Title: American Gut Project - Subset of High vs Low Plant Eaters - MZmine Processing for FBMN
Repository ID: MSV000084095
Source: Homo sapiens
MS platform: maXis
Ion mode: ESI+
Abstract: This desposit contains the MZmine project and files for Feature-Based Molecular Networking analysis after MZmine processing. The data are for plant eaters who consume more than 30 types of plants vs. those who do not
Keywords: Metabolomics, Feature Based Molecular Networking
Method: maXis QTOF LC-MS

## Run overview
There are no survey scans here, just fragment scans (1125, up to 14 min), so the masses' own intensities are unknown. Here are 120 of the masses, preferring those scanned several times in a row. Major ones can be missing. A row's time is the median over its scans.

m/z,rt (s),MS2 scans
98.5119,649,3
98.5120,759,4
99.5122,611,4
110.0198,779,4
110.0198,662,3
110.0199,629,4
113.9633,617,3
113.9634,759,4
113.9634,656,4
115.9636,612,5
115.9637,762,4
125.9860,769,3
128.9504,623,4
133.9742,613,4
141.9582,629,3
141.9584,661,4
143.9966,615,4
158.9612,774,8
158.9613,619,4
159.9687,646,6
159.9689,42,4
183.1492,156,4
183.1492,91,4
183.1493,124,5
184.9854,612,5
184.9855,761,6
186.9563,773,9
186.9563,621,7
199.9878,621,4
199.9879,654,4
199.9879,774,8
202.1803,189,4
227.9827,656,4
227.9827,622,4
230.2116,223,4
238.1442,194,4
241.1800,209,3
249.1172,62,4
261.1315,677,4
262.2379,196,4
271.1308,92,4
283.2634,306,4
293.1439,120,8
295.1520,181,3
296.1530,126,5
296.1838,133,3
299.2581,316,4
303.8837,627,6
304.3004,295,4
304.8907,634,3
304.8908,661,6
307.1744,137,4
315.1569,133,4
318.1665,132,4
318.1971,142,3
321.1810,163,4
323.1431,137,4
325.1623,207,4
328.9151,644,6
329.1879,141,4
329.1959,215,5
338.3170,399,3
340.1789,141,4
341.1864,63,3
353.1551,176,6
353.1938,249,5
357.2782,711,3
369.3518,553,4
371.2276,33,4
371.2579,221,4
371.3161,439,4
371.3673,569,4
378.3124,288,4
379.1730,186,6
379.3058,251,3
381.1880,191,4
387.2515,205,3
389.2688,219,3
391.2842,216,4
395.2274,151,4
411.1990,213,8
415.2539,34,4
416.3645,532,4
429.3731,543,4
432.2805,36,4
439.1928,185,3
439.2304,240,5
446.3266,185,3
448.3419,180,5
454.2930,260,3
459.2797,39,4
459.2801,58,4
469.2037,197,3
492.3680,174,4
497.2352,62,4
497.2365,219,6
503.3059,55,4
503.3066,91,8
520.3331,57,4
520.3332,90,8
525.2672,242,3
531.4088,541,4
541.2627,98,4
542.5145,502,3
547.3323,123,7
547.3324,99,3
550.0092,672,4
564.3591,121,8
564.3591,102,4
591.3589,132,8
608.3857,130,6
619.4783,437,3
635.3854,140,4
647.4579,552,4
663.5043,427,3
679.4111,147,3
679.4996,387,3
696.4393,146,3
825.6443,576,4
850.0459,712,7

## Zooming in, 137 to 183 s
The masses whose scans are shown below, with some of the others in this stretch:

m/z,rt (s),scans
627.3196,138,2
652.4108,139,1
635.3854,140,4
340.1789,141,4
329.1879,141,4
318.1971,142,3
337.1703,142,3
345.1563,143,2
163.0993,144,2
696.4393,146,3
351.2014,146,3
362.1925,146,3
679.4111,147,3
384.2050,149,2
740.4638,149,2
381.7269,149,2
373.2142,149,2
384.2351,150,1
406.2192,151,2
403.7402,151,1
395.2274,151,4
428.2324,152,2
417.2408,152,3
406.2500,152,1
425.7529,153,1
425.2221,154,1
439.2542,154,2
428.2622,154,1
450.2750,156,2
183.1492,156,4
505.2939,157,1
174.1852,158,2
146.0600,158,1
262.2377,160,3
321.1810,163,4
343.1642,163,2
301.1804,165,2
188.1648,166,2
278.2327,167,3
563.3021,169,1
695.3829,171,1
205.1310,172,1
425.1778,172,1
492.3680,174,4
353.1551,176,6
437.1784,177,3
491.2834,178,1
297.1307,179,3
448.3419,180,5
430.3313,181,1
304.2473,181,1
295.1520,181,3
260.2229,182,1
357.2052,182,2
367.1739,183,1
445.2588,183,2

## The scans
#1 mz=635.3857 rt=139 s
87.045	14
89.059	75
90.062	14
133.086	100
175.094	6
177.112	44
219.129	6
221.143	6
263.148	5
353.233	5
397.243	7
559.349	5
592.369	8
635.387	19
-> Tentatively HO-PEG14-OH, OCCOCCOCCOCCOCCOCCOCCOCCOCCOCCOCCOCCOCCOCCO (C28H58O15, [M+H]+). Confidence 0.63. Likely class: Organooxygen compounds.
Ranked candidates for C28H58O15 [M+H]+:
HO-PEG14-OH, OCCOCCOCCOCCOCCOCCOCCOCCOCCOCCOCCOCCOCCOCCO 0.63
something else 0.37
Annotated peaks:
m/z 635.387 precursor
m/z 397.243 C18H37O9+
m/z 263.148 C12H23O6+
m/z 177.112 C8H17O4+
m/z 133.086 C6H13O3+
m/z 89.059 C4H9O2+
m/z 87.045 C4H7O2+

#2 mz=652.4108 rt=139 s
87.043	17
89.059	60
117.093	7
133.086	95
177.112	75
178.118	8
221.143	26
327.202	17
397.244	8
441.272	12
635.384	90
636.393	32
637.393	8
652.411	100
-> Appears at about the same time as scan 1, and the two masses fit one molecule, C28H58O15, as [M+H]+ there and [M+NH4]+ here. Likely HO-PEG14-OH, OCCOCCOCCOCCOCCOCCOCCOCCOCCOCCOCCOCCOCCOCCO (C28H58O15, [M+NH4]+). Confidence 0.83. Likely class: Organooxygen compounds.
Ranked candidates for C28H58O15 [M+NH4]+:
HO-PEG14-OH, OCCOCCOCCOCCOCCOCCOCCOCCOCCOCCOCCOCCOCCOCCO 0.83
something else 0.17
Annotated peaks:
m/z 652.411 precursor
m/z 635.384 C28H59O15+ (loss of NH3)
m/z 327.202 C14H31O8+ (*OCCOCCOCCOCCOCCOCCOCCO)
m/z 177.112 C8H17O4+ (*CCOCCOCCOCCO)
m/z 133.086 C6H13O3+ (*CCOCCOCCO)
m/z 89.059 C4H9O2+ (*CCOCCO)
m/z 87.043 C4H7O2+

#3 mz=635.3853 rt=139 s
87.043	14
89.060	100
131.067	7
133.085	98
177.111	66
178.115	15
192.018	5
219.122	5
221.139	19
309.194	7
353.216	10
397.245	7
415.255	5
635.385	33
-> Appears at about the same time as scan 2, and together they fit one molecule, C28H58O15, as [M+NH4]+ there and [M+H]+ here. Tentatively HO-PEG14-OH, OCCOCCOCCOCCOCCOCCOCCOCCOCCOCCOCCOCCOCCOCCO (C28H58O15, [M+H]+). Confidence 0.66. Likely class: Organooxygen compounds.
Ranked candidates for C28H58O15 [M+H]+:
HO-PEG14-OH, OCCOCCOCCOCCOCCOCCOCCOCCOCCOCCOCCOCCOCCOCCO 0.66
something else 0.34
Annotated peaks:
m/z 635.385 precursor
m/z 353.216 C16H33O8+
m/z 219.122 C10H19O5+
m/z 177.111 C8H17O4+
m/z 133.085 C6H13O3+
m/z 89.060 C4H9O2+

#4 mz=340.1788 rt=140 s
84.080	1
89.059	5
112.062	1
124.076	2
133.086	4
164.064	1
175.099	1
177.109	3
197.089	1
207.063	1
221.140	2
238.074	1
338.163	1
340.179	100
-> Fragments with one fitting formula: 124.076 C7H10NO+, 89.059 C4H9O2+, 84.080 C5H10N+. Often a marker: 89.059 (polyethylene glycol unit), 84.080 (lysine or pipecolate immonium); isomers are possible.

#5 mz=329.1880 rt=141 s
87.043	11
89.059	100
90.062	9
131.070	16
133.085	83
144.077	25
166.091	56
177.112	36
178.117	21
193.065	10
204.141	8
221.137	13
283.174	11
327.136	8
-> Fragments with one fitting formula: 131.070 C6H11O3+, 89.059 C4H9O2+. Often a marker: 89.059 (polyethylene glycol unit); isomers are possible. Formula candidates: C17H30O4P+, score 0.10.

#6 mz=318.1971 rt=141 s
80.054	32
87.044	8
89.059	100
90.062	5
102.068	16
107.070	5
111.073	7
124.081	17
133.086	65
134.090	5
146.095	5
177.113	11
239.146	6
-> Fragments with one fitting formula: 89.059 C4H9O2+, 87.044 C4H7O2+. Often a marker: 89.059 (polyethylene glycol unit); isomers are possible.

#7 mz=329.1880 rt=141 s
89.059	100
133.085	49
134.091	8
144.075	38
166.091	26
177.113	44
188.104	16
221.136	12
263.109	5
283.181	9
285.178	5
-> Fragments with one fitting formula: 144.075 C5H10N3O2+, 89.059 C4H9O2+. Often a marker: 89.059 (polyethylene glycol unit); isomers are possible. Formula candidates: C17H30O4P+, score 0.11.

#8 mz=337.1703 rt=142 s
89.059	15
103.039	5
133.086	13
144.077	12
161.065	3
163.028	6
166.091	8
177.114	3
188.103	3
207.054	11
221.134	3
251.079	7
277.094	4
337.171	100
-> Fragments with one fitting formula: 133.086 C6H13O3+, 103.039 C4H7O3+, 89.059 C4H9O2+. Often a marker: 133.086 (polyethylene glycol unit), 89.059 (polyethylene glycol unit); isomers are possible.

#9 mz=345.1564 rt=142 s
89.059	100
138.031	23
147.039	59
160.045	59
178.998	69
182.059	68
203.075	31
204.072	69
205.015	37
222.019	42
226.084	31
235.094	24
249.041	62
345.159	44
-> Fragments with one fitting formula: 89.059 C4H9O2+. Often a marker: 89.059 (polyethylene glycol unit); isomers are possible.

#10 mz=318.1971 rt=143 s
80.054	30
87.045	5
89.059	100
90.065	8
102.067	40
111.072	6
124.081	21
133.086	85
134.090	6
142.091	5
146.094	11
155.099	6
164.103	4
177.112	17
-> Fragments with one fitting formula: 89.059 C4H9O2+. Often a marker: 89.059 (polyethylene glycol unit); isomers are possible.

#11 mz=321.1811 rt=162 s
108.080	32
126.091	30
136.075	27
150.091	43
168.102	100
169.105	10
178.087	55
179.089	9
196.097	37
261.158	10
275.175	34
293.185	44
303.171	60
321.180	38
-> C17H25N2O4+; most likely C17H24N2O4 as [M+H]+. No structure assigned. Confidence 0.90.
Annotated peaks:
m/z 321.180 precursor
m/z 293.185 C16H25N2O3+ (loss of CO)
m/z 275.175 C16H23N2O2+ (loss of CH2O2)
m/z 261.158 C15H21N2O2+ (loss of C2H4O2)
m/z 196.097 C10H14NO3+
m/z 168.102 C9H14NO2+
m/z 150.091 C9H12NO+
m/z 136.075 C8H10NO+
m/z 126.091 C7H12NO+
m/z 108.080 C7H10N+

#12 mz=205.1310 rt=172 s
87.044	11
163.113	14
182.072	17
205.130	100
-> The ion is C10H18N2NaO+. A better scan would help confirm this.

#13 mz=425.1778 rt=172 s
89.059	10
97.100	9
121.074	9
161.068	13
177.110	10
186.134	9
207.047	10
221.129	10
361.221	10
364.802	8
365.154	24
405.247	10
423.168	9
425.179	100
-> Fragments with one fitting formula: 89.059 C4H9O2+. Often a marker: 89.059 (polyethylene glycol unit); isomers are possible.

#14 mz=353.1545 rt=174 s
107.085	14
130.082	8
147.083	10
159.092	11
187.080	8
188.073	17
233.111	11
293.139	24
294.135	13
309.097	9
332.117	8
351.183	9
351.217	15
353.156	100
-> Tentative composition C16H26NaO7+. A better scan would help confirm this.

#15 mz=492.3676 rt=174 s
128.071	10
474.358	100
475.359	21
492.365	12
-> C29H50NO5+; most likely C29H49NO5 as [M+H]+. No structure assigned. Confidence 0.89. Likely class: Steroids and steroid derivatives.
Annotated peaks:
m/z 492.365 precursor
m/z 474.358 C29H48NO4+ (loss of H2O)
m/z 128.071 C6H10NO2+

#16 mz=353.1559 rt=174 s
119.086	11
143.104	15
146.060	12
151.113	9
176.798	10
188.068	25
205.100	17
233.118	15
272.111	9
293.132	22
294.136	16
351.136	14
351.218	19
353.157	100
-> Tentative composition C16H26NaO7+. A better scan would help confirm this.

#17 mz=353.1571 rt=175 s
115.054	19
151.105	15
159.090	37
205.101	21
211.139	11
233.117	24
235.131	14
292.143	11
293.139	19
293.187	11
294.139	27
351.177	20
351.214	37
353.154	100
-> Tentative composition C16H26NaO7+. A better scan would help confirm this.

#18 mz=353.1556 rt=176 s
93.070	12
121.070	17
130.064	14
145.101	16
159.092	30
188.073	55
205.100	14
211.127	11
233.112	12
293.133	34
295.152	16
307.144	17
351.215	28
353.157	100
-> Tentative composition C16H26NaO7+. A better scan would help confirm this. Some main peaks are unassigned, so the spectrum may be mixed.

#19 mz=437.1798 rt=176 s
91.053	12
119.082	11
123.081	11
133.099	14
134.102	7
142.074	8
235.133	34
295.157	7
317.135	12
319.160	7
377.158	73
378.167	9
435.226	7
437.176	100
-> C20H30NaO9+; most likely C20H30O9 as [M+Na]+. No structure assigned. Confidence 0.87. Likely class: Carboxylic acids and derivatives. A better scan would help confirm this.
Ranked candidates for C20H30O9 [M+Na]+:
C=C(CCOC(C)=O)CC1CC(OC(C)=O)C(OC(C)=O)C(CCOC(C)=O)O1 0.09
CC(=O)OC(C)CC(CC(CC1CC2CC(CC(=O)O2)O1)OC(C)=O)OC(C)=O (in silico) 0.07
CC(=O)OC(C)CC(CC(CC1CC(OC(C)=O)C=CO1)OC(C)=O)OC(C)=O (in silico) 0.04
C=CC(CC(COC(C)=O)OC(C)=O)OC(C=C)CC(COC(C)=O)OC(C)=O 0.03
something else 0.77
Annotated peaks:
m/z 437.176 precursor
m/z 378.167 C20H26O7+•
m/z 317.135 C16H22NaO5+
m/z 235.133 C14H19O3+
m/z 123.081 C8H11O+

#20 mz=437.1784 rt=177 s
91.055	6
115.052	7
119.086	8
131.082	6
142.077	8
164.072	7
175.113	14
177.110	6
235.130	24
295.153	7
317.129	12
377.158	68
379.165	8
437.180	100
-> Mass differences fit C2H4O2 to 377.158. Fragments with one fitting formula: 119.086 C9H11+, 91.055 C7H7+.

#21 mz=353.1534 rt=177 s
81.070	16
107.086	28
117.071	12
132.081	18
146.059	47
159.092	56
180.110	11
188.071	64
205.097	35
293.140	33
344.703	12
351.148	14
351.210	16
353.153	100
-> Fragments with one fitting formula: 132.081 C9H10N+, 81.070 C6H9+.

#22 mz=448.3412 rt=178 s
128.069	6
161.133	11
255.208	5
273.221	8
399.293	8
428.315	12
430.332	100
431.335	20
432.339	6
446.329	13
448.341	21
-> The ion is C27H46NO4+. Confidence 0.98. Likely class: Steroids and steroid derivatives. A better scan would help confirm this.
Annotated peaks:
m/z 448.341 precursor
m/z 430.332 C27H44NO3+ (loss of H2O)
m/z 273.221 C19H29O+
m/z 161.133 C12H17+

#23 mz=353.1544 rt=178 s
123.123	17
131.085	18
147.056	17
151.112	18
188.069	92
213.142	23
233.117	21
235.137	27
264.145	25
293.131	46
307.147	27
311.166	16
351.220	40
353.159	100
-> Mass differences fit CH2O2 to 307.147, C2H4O2 to 293.131. Fragments with one fitting formula: 151.112 C10H15O+, 131.085 C10H11+.

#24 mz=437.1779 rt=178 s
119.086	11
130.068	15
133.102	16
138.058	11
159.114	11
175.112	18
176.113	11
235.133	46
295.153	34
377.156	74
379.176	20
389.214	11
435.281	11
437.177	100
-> Tentative composition C20H30NaO9+. A better scan would help confirm this. Confidence 0.80.
Annotated peaks:
m/z 437.177 precursor
m/z 377.156 C18H26NaO7+ (loss of C2H4O2)
m/z 295.153 C16H23O5+
m/z 235.133 C14H19O3+
m/z 175.112 C12H15O+

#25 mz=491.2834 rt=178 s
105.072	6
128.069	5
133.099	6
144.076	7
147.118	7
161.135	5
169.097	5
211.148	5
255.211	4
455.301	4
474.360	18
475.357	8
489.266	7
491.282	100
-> Tentative composition C22H44NaO10+. This ion alone may not settle the call.

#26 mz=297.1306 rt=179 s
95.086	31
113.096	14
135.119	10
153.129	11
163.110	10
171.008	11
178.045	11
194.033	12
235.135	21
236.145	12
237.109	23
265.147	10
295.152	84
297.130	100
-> Tentative composition C13H22NaO6+.

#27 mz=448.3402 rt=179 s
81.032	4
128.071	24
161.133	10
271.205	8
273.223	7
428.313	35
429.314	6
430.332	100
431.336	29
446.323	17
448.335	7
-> The ion is C27H46NO4+.

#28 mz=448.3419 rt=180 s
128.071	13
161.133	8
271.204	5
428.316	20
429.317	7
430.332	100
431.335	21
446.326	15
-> The ion is C27H46NO4+. Confidence 1.00. Likely class: Steroids and steroid derivatives.
Annotated peaks:
m/z 430.332 C27H44NO3+ (loss of H2O)
m/z 271.204 C19H27O+
m/z 128.071 C6H10NO2+

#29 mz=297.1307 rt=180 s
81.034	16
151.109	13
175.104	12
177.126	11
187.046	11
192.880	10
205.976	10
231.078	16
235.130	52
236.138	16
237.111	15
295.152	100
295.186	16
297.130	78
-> Tentative composition C13H22NaO6+.

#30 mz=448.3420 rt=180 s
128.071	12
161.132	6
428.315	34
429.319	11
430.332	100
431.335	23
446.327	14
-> The ion is C27H46NO4+. Confidence 1.00. Likely class: Steroids and steroid derivatives.
Annotated peaks:
m/z 430.332 C27H44NO3+ (loss of H2O)
m/z 161.132 C12H17+
m/z 128.071 C6H10NO2+

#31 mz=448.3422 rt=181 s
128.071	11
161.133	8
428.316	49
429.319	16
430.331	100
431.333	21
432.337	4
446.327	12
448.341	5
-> The ion is C27H46NO4+. Confidence 1.00. Likely class: Steroids and steroid derivatives.
Annotated peaks:
m/z 448.341 precursor
m/z 430.331 C27H44NO3+ (loss of H2O)
m/z 128.071 C6H10NO2+

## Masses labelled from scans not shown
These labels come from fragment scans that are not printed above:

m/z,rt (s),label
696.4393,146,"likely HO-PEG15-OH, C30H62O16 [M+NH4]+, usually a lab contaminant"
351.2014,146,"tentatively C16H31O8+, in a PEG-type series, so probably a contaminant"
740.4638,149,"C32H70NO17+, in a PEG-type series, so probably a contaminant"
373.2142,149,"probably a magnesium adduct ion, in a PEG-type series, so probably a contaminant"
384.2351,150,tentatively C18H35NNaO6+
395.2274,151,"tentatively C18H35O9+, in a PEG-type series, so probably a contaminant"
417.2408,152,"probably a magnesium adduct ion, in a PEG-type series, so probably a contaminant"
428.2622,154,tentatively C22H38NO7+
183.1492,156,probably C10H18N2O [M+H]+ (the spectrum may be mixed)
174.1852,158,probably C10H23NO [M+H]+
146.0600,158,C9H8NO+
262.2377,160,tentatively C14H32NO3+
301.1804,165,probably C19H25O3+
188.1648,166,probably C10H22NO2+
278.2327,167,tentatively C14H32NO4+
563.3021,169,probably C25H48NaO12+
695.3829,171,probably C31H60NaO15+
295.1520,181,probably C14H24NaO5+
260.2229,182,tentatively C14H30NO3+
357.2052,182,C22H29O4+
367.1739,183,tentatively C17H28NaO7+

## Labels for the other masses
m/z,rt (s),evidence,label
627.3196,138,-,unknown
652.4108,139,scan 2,"likely HO-PEG14-OH, C28H58O15 [M+NH4]+, usually a lab contaminant"
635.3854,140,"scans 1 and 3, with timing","probably [M+H]+ of the molecule that gives 652.4108 (likely HO-PEG14-OH), usually a lab contaminant"
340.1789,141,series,"likely a PEG-type polymer or detergent, one of a series with steps of C2H4O"
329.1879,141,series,"likely a PEG-type polymer or detergent, one of a series with steps of C2H4O"
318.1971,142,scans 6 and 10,unknown
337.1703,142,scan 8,unknown
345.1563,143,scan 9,unknown
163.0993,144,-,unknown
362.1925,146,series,"likely a PEG-type polymer or detergent, one of a series with steps of C2H4O"
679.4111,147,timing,"probably [M+H]+ of the molecule that gives 696.4393 (likely HO-PEG15-OH), usually a lab contaminant"
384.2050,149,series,"likely a PEG-type polymer or detergent, one of a series with steps of C2H4O"
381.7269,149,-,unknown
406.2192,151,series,"likely a PEG-type polymer or detergent, one of a series with steps of C2H4O"
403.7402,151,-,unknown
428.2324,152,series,"likely a PEG-type polymer or detergent, one of a series with steps of C2H4O"
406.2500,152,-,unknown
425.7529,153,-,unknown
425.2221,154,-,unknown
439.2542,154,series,"likely a PEG-type polymer or detergent, one of a series with steps of C2H4O"
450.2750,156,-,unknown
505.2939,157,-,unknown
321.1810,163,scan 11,probably C17H24N2O4 [M+H]+
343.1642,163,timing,probably [M+Na]+ of the molecule that gives 321.1810 (C17H24N2O4)
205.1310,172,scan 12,probably C10H18N2NaO+
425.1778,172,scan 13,unknown
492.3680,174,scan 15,probably C29H49NO5 [M+H]+
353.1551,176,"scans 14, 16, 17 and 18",tentatively C16H26NaO7+
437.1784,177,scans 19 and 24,probably C20H30O9 [M+Na]+
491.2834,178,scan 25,tentatively C22H44NaO10+
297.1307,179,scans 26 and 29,tentatively C13H22NaO6+
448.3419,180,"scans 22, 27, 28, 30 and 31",probably C27H46NO4+
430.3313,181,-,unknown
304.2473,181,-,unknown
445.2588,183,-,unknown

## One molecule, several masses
- At 139 s, 2 masses probably come from one molecule, likely HO-PEG14-OH (C28H58O15), usually a lab contaminant: 652.4108 [M+NH4]+ and 635.3854 [M+H]+.
- At 146 s, 2 masses probably come from one molecule, likely HO-PEG15-OH (C30H62O16), usually a lab contaminant: 696.4393 [M+NH4]+ and 679.4111 [M+H]+.
- At 163 s, 2 masses probably come from one molecule, C17H24N2O4: 321.1810 [M+H]+ and 343.1642 [M+Na]+.